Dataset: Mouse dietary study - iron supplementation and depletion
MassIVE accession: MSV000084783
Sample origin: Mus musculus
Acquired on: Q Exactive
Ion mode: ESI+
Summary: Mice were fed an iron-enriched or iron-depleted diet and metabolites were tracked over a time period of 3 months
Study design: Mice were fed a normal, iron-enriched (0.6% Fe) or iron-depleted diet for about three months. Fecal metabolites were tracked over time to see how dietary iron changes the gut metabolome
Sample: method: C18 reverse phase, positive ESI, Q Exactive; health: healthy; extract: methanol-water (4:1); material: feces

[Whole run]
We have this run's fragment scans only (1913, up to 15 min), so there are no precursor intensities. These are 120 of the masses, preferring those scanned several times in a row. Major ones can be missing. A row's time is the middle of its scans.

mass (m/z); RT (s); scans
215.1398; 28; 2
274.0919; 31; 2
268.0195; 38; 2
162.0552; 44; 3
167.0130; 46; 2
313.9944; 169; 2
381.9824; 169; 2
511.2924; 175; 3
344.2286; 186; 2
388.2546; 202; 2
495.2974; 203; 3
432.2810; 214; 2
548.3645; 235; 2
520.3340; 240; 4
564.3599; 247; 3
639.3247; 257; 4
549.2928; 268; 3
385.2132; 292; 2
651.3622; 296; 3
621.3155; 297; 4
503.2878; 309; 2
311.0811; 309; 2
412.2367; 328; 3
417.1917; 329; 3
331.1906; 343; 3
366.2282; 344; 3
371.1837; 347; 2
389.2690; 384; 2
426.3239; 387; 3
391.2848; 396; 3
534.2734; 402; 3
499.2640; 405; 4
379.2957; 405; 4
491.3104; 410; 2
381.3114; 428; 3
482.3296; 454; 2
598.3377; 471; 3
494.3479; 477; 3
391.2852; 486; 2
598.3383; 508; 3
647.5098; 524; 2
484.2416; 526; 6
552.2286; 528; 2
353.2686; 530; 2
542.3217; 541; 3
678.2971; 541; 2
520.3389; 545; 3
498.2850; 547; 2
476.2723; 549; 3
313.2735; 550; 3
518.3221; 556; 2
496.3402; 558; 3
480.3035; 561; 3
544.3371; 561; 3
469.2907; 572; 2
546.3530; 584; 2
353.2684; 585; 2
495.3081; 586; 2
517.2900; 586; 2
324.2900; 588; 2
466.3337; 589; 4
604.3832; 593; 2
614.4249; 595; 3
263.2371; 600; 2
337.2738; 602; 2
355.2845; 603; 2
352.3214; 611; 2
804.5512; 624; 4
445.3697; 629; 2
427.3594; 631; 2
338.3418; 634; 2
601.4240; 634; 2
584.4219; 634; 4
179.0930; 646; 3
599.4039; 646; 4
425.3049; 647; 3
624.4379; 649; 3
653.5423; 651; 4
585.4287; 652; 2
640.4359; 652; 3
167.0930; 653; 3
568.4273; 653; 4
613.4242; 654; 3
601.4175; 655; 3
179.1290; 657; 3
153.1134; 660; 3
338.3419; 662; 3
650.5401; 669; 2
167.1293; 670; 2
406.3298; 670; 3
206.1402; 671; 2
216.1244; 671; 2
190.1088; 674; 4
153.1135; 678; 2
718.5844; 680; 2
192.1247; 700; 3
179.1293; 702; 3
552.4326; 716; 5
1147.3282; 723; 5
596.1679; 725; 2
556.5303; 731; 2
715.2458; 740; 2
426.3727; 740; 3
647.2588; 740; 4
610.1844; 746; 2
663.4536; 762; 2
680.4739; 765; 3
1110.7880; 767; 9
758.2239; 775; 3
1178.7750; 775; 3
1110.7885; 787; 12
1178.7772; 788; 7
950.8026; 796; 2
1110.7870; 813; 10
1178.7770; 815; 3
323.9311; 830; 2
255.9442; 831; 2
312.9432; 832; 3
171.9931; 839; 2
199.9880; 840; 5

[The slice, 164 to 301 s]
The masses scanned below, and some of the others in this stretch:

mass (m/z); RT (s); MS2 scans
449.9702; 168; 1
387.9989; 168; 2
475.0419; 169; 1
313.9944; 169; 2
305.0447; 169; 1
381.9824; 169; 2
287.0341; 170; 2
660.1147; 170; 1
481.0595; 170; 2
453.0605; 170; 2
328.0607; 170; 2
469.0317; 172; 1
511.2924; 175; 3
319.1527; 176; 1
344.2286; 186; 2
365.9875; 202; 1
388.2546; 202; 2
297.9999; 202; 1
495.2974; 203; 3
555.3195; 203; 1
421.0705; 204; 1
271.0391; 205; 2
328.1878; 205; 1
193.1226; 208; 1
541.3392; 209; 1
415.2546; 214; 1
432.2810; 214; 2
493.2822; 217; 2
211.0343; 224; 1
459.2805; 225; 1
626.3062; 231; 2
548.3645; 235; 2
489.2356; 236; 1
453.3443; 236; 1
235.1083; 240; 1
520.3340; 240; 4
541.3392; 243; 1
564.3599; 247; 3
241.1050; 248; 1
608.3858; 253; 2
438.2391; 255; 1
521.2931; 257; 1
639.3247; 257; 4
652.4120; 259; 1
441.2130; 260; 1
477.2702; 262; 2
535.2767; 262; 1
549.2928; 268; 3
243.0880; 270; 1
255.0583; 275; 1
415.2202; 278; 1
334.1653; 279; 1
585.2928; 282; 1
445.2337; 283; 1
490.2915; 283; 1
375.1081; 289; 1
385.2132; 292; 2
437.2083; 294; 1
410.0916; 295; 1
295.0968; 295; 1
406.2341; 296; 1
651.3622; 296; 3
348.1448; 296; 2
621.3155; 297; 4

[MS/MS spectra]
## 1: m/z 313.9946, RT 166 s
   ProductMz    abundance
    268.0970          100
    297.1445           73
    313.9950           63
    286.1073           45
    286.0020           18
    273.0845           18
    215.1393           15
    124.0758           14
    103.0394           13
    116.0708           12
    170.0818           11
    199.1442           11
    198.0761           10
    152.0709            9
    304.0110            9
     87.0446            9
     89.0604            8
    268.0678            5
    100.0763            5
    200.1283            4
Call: Fragments with one fitting formula: 103.0394 C4H7O3+, 100.0763 C5H10NO+, 89.0604 C4H9O2+, 87.0446 C4H7O2+. No confident formula. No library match.

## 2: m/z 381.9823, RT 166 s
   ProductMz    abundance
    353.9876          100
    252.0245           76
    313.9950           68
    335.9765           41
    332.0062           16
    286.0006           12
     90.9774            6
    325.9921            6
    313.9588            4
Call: Mass differences fit CO to 353.9876, CH2O2 to 335.9765. No confident formula. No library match.

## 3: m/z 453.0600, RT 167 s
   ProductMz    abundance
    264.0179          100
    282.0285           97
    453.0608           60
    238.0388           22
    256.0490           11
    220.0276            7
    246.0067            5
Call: Tentative formulas, best first: C18H17N2O10S+, score 0.89. Top candidate: [M+H]+ of C18H16N2O10S. If C18H17N2O10S+: fragment formulas: 282.0285 C8H12NO8S+, 264.0179 C8H10NO7S+, 246.0067 C8H8NO6S+, 220.0276 C7H10NO5S+. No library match.

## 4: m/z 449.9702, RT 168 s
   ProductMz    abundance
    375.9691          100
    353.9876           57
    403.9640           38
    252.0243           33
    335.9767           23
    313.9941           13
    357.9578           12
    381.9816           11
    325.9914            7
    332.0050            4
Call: Likely inorganic or metal-containing ion.

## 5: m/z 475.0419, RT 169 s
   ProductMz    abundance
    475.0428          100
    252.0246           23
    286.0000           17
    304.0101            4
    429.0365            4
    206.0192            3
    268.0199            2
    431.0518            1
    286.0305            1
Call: Mass differences fit CH2O2 to 429.0365. Tentative formulas, best first: C13H20N2O13PS+, score 0.34. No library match.

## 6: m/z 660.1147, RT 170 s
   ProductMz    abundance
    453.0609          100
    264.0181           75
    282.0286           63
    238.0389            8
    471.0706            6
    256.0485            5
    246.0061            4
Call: Tentative formulas, best first: C30H28Cl2N3O10+, score 0.10. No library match.

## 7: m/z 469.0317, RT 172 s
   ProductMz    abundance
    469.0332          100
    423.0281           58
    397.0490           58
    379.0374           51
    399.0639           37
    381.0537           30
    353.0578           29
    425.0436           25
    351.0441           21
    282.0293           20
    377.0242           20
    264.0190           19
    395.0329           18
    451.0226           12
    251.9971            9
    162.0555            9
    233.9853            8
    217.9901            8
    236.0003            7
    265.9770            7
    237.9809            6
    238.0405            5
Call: Mass differences fit H2O to 451.0226, CO2 to 425.0436, CH2O2 to 423.0281, C2H2O3 to 395.0329. No confident formula. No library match.

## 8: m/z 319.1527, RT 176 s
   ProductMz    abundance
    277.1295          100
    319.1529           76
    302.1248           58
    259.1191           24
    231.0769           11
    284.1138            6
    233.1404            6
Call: Ion formula probably C14H19N6O3+.
Fragment ions: 319.1529 C14H19N6O3+ precursor | 302.1248 C14H16N5O3+ (NH3 lost) | 277.1295 C13H17N4O3+ (CH2N2 lost) | 259.1191 C13H15N4O2+ (CH4N2O lost) | 233.1404 C12H17N4O+ (C2H2N2O2 lost) | 231.0769 C12H11N2O3+ (C2H8N4 lost)

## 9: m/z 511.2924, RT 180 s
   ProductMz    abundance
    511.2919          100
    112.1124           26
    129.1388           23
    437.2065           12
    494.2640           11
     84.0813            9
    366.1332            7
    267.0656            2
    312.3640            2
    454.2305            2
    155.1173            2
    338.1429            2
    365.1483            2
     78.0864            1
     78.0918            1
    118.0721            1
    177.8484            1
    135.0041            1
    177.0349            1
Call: Fragments with one fitting formula: 129.1388 C7H17N2+, 112.1124 C7H14N+, 84.0813 C5H10N+. No confident formula. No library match.

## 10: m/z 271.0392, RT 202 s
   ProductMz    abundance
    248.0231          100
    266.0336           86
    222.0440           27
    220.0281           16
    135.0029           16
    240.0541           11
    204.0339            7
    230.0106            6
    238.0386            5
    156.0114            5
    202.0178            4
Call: Likely metal adduct ion.

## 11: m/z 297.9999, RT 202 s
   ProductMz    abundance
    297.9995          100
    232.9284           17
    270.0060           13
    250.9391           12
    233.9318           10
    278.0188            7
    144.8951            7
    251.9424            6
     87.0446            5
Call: Likely inorganic or metal-containing ion.

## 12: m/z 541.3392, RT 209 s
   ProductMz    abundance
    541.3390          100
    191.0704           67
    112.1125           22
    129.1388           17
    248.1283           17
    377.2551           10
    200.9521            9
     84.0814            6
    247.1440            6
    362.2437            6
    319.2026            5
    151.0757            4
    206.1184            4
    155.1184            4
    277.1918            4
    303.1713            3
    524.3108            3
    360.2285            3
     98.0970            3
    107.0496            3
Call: Ion C30H45N4O5+, likely [M+H]+ of C30H44N4O5; structure open.
Fragment ions: 541.3390 C30H45N4O5+ precursor | 377.2551 C20H33N4O3+ (C10H12O2 lost) | 362.2437 C20H32N3O3+ (C10H13NO2 lost) | 360.2285 C20H30N3O3+ (C10H15NO2 lost) | 319.2026 C18H27N2O3+ | 303.1713 C17H23N2O3+ | 277.1918 C16H25N2O2+ | 248.1283 C14H18NO3+ | 247.1440 C14H19N2O2+ | 206.1184 C12H16NO2+ | 191.0704 C11H11O3+ | 155.1184 C8H15N2O+ | 151.0757 C9H11O2+ | 129.1388 C7H17N2+ | 112.1125 C7H14N+ | 107.0496 C7H7O+ | 98.0970 C6H12N+ | 84.0814 C5H10N+

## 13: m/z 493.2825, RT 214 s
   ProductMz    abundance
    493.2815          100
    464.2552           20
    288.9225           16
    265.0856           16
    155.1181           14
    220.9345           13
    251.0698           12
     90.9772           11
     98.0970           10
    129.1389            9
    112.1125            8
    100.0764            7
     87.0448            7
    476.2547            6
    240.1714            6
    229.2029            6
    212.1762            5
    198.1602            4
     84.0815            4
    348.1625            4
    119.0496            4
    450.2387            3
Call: Ion formula probably C28H37N4O4+. A better scan would help confirm this.
Ranked candidates for C28H36N4O4 [M+H]+: O=C1C2c3cc(ccc3OC2c2ccc(O)cc2)C2CC(O)=NCCCN1CCCCNCCCN2 15% | O=C1CC2NCCCNCCCCN(CCCN1)C(=O)C=Cc1ccc(O)c(c1)Oc1ccc2cc1 9% | O=C1CC2NCCCCNCCCN(CCCN1)C(=O)C1c3cc2ccc3OC1c1ccc(O)cc1 3% | something else 73%
Fragment ions: 493.2815 C28H37N4O4+ precursor | 476.2547 C28H34N3O4+ (NH3 lost) | 464.2552 C27H34N3O4+ (CH3N lost) | 450.2387 C26H32N3O4+ (C2H5N lost) | 348.1625 C25H20N2+• | 265.0856 C15H11N3O2+• | 251.0698 C14H9N3O2+• | 240.1714 C12H22N3O2+ | 229.2029 C11H25N4O+ | 212.1762 C11H22N3O+ | 198.1602 C10H20N3O+ | 155.1181 C8H15N2O+ | 129.1389 C7H17N2+ | 119.0496 C8H7O+ | 112.1125 C7H14N+ | 100.0764 C5H10NO+ | 98.0970 C6H12N+ | 87.0448 C4H7O2+ | 84.0815 C5H10N+

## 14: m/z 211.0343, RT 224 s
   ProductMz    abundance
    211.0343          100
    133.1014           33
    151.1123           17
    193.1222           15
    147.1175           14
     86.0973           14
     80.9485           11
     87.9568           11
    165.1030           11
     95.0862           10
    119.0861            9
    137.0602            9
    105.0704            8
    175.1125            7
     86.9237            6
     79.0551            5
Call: No confident formula. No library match.

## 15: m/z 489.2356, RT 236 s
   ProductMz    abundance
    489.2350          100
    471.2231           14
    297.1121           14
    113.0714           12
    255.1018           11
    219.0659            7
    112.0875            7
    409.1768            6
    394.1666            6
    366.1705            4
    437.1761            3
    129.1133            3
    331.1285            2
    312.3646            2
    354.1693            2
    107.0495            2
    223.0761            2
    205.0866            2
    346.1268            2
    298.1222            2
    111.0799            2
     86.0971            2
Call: Fragments with one fitting formula: 129.1133 C5H13N4+, 113.0714 C5H9N2O+, 112.0875 C5H10N3+, 107.0495 C7H7O+, 86.0971 C5H12N+. No confident formula. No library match.

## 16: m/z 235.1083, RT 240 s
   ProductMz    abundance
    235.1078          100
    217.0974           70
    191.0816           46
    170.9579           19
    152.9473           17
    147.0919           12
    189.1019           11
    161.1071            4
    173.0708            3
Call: Tentatively 4-(2-hydroxyethyl)-6,7-dimethyl-1H-quinoxaline-2,3-dione, Cc1cc2[nH]c(=O)c(=O)n(CCO)c2cc1C (C12H14N2O3, [M+H]+).
Ranked candidates for C12H14N2O3 [M+H]+: 4-(2-hydroxyethyl)-6,7-dimethyl-1H-quinoxaline-2,3-dione, Cc1cc2[nH]c(=O)c(=O)n(CCO)c2cc1C 54% | something else 46%
Fragment ions: 235.1078 C12H15N2O3+ precursor | 217.0974 C12H13N2O2+ (H2O lost) | 191.0816 C10H11N2O2+ (C2H4O lost) | 189.1019 C11H13N2O+ (CH2O2 lost) | 173.0708 C10H9N2O+ (C2H6O2 lost) | 161.1071 C10H13N2+ (C2H2O3 lost) | 147.0919 C9H11N2+ (C3H4O3 lost)

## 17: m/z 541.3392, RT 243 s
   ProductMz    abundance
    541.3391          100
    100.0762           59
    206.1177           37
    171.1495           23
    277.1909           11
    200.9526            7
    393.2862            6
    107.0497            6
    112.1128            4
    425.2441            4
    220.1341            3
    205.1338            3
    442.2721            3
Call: Ion C30H45N4O5+, likely [M+H]+ of C30H44N4O5; structure open. Class: Phenols.
Ranked candidates for C30H44N4O5 [M+H]+: CC(=O)NCCCNCCCCN(CCCNC(=O)CCc1ccc(O)cc1)C(=O)CCc1ccc(O)cc1 (in silico) 20% | something else 80%
Fragment ions: 541.3391 C30H45N4O5+ precursor | 442.2721 C25H36N3O4+ (C5H9NO lost) | 425.2441 C25H33N2O4+ (C5H12N2O lost) | 393.2862 C21H37N4O3+ (C9H8O2 lost) | 277.1909 C16H25N2O2+ | 220.1341 C13H18NO2+ | 206.1177 C12H16NO2+ | 205.1338 C12H17N2O+ | 171.1495 C9H19N2O+ | 112.1128 C7H14N+ | 107.0497 C7H7O+ | 100.0762 C5H10NO+

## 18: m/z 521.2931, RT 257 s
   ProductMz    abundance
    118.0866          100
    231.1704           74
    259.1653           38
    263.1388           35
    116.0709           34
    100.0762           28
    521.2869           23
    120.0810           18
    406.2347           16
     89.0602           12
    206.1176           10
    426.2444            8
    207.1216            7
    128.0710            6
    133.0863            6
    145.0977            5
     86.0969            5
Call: Fragments with one fitting formula: 145.0977 C6H13N2O2+, 133.0863 C6H13O3+, 128.0710 C6H10NO2+, 120.0810 C8H10N+, 118.0866 C5H12NO2+, 116.0709 C5H10NO2+, 100.0762 C5H10NO+, 89.0602 C4H9O2+, 86.0969 C5H12N+. Tentative formulas, best first: C21H41N6O9+, score 0.11. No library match.

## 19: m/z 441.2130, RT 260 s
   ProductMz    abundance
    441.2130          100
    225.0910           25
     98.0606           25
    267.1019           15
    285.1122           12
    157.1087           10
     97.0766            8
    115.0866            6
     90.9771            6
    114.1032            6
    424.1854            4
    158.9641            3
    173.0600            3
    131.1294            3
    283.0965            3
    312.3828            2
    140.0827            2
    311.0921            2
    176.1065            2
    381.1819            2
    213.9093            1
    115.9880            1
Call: Ion C23H29N4O5+, likely [M+H]+ of C23H28N4O5; structure open.
Ranked candidates for C23H28N4O5 [M+H]+: N=C(N)NCCCCNC(=O)C1c2cc(CCC(=O)O)ccc2OC1c1ccc(O)cc1 (in silico) 13% | N=C(N)NCCCCNC(=O)C1C(c2ccc(O)cc2)C(C(=O)O)C1c1ccc(O)cc1 (in silico) 3% | something else 84%
Fragment ions: 441.2130 C23H29N4O5+ precursor | 381.1819 C22H25N2O4+ (CH4N2O lost) | 311.0921 C18H15O5+ (C5H14N4 lost) | 285.1122 C17H17O4+ (C6H12N4O lost) | 283.0965 C17H15O4+ (C6H14N4O lost) | 267.1019 C17H15O3+ (C6H14N4O2 lost) | 225.0910 C15H13O2+ | 173.0600 C11H9O2+ | 157.1087 C6H13N4O+ | 140.0827 C6H10N3O+ | 131.1294 C5H15N4+ | 115.0866 C5H11N2O+ | 114.1032 C5H12N3+ | 98.0606 C5H8NO+ | 97.0766 C5H9N2+

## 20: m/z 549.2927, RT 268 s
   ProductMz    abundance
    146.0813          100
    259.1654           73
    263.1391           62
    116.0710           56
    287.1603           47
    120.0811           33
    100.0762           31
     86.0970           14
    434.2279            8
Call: Ion formula probably C27H41N4O8+.
Fragment ions: 287.1603 C13H23N2O5+ | 263.1391 C14H19N2O3+ | 259.1654 C12H23N2O4+ | 146.0813 C6H12NO3+ | 120.0811 C8H10N+ | 116.0710 C5H10NO2+ | 100.0762 C5H10NO+ | 86.0970 C5H12N+

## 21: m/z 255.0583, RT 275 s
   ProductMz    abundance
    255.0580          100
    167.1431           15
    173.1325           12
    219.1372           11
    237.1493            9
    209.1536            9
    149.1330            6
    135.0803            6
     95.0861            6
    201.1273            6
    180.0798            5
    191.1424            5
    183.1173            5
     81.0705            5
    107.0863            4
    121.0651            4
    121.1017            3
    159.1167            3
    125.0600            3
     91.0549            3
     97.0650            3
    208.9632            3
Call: Fragments with one fitting formula: 91.0549 C7H7+. No confident formula. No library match.

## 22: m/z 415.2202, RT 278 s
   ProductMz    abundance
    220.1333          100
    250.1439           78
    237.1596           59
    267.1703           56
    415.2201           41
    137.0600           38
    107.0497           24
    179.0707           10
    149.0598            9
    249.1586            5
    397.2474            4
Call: Fragments with one fitting formula: 107.0497 C7H7O+. Tentative formulas, best first: C21H32N2NaO5+, score 0.10. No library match.

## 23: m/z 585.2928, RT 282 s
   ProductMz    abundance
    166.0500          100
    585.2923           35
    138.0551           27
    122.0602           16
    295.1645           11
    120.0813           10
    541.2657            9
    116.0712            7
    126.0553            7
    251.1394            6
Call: Fragments with one fitting formula: 138.0551 C7H8NO2+, 126.0553 C6H8NO2+, 122.0602 C7H8NO+, 120.0813 C8H10N+, 116.0712 C5H10NO2+. No confident formula. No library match.

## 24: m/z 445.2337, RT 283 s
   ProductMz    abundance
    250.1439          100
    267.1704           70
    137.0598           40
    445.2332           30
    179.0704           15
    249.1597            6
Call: Tentatively JBIR-94, COc1cc(CCC(=O)NCCCCNC(=O)CCc2ccc(O)c(OC)c2)ccc1O (C24H32N2O6, [M+H]+).
Ranked candidates for C24H32N2O6 [M+H]+: JBIR-94, COc1cc(CCC(=O)NCCCCNC(=O)CCc2ccc(O)c(OC)c2)ccc1O 68% | something else 32%
Fragment ions: 445.2332 C24H33N2O6+ precursor | 267.1704 C14H23N2O3+ (C10H10O3 lost) | 250.1439 C14H20NO3+ (C10H13NO3 lost) | 249.1597 C14H21N2O2+ (C10H12O4 lost) | 179.0704 C10H11O3+ | 137.0598 C8H9O2+

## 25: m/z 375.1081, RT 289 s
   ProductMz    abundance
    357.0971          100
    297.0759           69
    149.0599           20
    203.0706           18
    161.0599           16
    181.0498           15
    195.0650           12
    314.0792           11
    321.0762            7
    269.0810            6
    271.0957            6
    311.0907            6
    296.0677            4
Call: Ion C19H19O8+, likely [M+H]+ of C19H18O8; structure open.
Fragment ions: 357.0971 C19H17O7+ (H2O lost) | 321.0762 C19H13O5+ (3 H2O lost) | 314.0792 C17H14O6+• | 297.0759 C17H13O5+ (C2H6O3 lost) | 269.0810 C16H13O4+ (C3H6O4 lost) | 203.0706 C12H11O3+ (C7H8O5 lost) | 195.0650 C10H11O4+ (C9H8O4 lost) | 181.0498 C9H9O4+ (C10H10O4 lost) | 161.0599 C10H9O2+ | 149.0599 C9H9O2+

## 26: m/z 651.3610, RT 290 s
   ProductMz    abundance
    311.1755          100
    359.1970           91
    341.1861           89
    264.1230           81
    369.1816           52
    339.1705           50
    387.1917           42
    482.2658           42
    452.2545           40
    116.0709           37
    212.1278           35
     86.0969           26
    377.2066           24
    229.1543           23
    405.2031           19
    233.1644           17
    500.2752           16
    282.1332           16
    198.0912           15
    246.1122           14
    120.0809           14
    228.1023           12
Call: Ion formula probably C32H51N4O10+.
Fragment ions: 500.2752 C27H38N3O6+ (C5H13NO4 lost) | 452.2545 C23H36N2O7+• | 405.2031 C21H29N2O6+ | 387.1917 C21H27N2O5+ | 369.1816 C21H25N2O4+ | 359.1970 C20H27N2O4+ | 341.1861 C20H25N2O3+ | 339.1705 C20H23N2O3+ | 311.1755 C19H23N2O2+ | 282.1332 C12H18N4O4+• | 264.1230 C14H18NO4+ | 228.1023 C14H14NO2+ | 212.1278 C11H18NO3+ | 198.0912 C13H12NO+ | 120.0809 C8H10N+ | 116.0709 C5H10NO2+ | 86.0969 C5H12N+

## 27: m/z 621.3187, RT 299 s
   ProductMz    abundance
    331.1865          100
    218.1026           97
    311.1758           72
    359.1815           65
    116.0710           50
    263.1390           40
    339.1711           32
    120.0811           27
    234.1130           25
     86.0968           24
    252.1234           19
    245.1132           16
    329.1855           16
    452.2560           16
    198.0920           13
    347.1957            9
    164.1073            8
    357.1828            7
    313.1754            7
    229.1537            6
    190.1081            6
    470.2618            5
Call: Fragments with one fitting formula: 164.1073 C10H14NO+, 120.0811 C8H10N+, 116.0710 C5H10NO2+, 86.0968 C5H12N+. No confident formula. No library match.

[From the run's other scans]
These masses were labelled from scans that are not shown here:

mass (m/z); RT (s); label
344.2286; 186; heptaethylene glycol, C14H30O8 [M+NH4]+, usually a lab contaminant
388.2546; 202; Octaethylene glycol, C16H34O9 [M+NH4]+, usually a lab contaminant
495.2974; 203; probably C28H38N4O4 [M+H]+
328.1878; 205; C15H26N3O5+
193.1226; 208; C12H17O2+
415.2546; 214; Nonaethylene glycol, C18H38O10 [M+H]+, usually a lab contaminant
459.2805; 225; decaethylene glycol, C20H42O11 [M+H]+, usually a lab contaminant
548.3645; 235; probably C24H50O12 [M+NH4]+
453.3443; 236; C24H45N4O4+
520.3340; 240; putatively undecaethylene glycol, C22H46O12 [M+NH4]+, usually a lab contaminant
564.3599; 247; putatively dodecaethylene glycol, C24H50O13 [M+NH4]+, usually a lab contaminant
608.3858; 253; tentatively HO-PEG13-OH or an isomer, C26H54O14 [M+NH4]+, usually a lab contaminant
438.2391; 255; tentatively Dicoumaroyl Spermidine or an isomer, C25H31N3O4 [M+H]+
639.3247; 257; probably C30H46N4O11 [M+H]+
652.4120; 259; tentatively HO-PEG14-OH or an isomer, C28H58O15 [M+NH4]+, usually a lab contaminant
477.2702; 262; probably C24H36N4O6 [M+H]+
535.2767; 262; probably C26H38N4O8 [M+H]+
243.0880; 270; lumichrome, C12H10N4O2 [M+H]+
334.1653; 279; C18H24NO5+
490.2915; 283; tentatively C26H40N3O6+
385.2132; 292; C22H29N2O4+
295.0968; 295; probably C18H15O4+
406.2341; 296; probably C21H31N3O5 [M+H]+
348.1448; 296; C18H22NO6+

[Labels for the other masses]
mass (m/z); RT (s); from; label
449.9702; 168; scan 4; probably an inorganic or metal-containing ion
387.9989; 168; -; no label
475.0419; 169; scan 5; no label
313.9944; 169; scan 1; no label
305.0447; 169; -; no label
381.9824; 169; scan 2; no label
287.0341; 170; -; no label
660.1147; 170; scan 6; no label
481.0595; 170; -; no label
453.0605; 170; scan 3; no label
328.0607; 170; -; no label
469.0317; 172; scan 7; no label
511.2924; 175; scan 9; no label
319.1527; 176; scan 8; tentatively C14H19N6O3+
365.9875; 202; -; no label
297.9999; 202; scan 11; probably an inorganic or metal-containing ion
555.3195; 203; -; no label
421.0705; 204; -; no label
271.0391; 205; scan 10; probably a metal adduct ion
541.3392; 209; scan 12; probably C30H44N4O5 [M+H]+
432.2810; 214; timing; probably [M+NH4]+ of the molecule that gives 415.2546 (Nonaethylene glycol), usually a lab contaminant
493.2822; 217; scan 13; tentatively C28H37N4O4+
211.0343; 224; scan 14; no label
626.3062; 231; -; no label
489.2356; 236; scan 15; no label
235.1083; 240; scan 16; tentatively 4-(2-hydroxyethyl)-6,7-dimethyl-1H-quinoxaline-2,3-dione, C12H14N2O3 [M+H]+
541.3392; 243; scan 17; probably C30H44N4O5 [M+H]+
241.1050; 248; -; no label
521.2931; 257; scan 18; no label
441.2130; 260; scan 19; probably C23H28N4O5 [M+H]+
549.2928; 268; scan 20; tentatively C27H41N4O8+
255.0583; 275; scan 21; no label
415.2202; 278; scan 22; no label
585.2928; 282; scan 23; no label
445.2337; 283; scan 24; tentatively JBIR-94, C24H32N2O6 [M+H]+
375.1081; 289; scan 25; probably C19H18O8 [M+H]+
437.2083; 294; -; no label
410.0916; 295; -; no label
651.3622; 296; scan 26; tentatively C32H51N4O10+
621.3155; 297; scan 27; no label

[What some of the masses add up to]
- At 214 s, 2 masses probably come from one molecule, Nonaethylene glycol (C18H38O10), usually a lab contaminant: 415.2546 [M+H]+ and 432.2810 [M+NH4]+.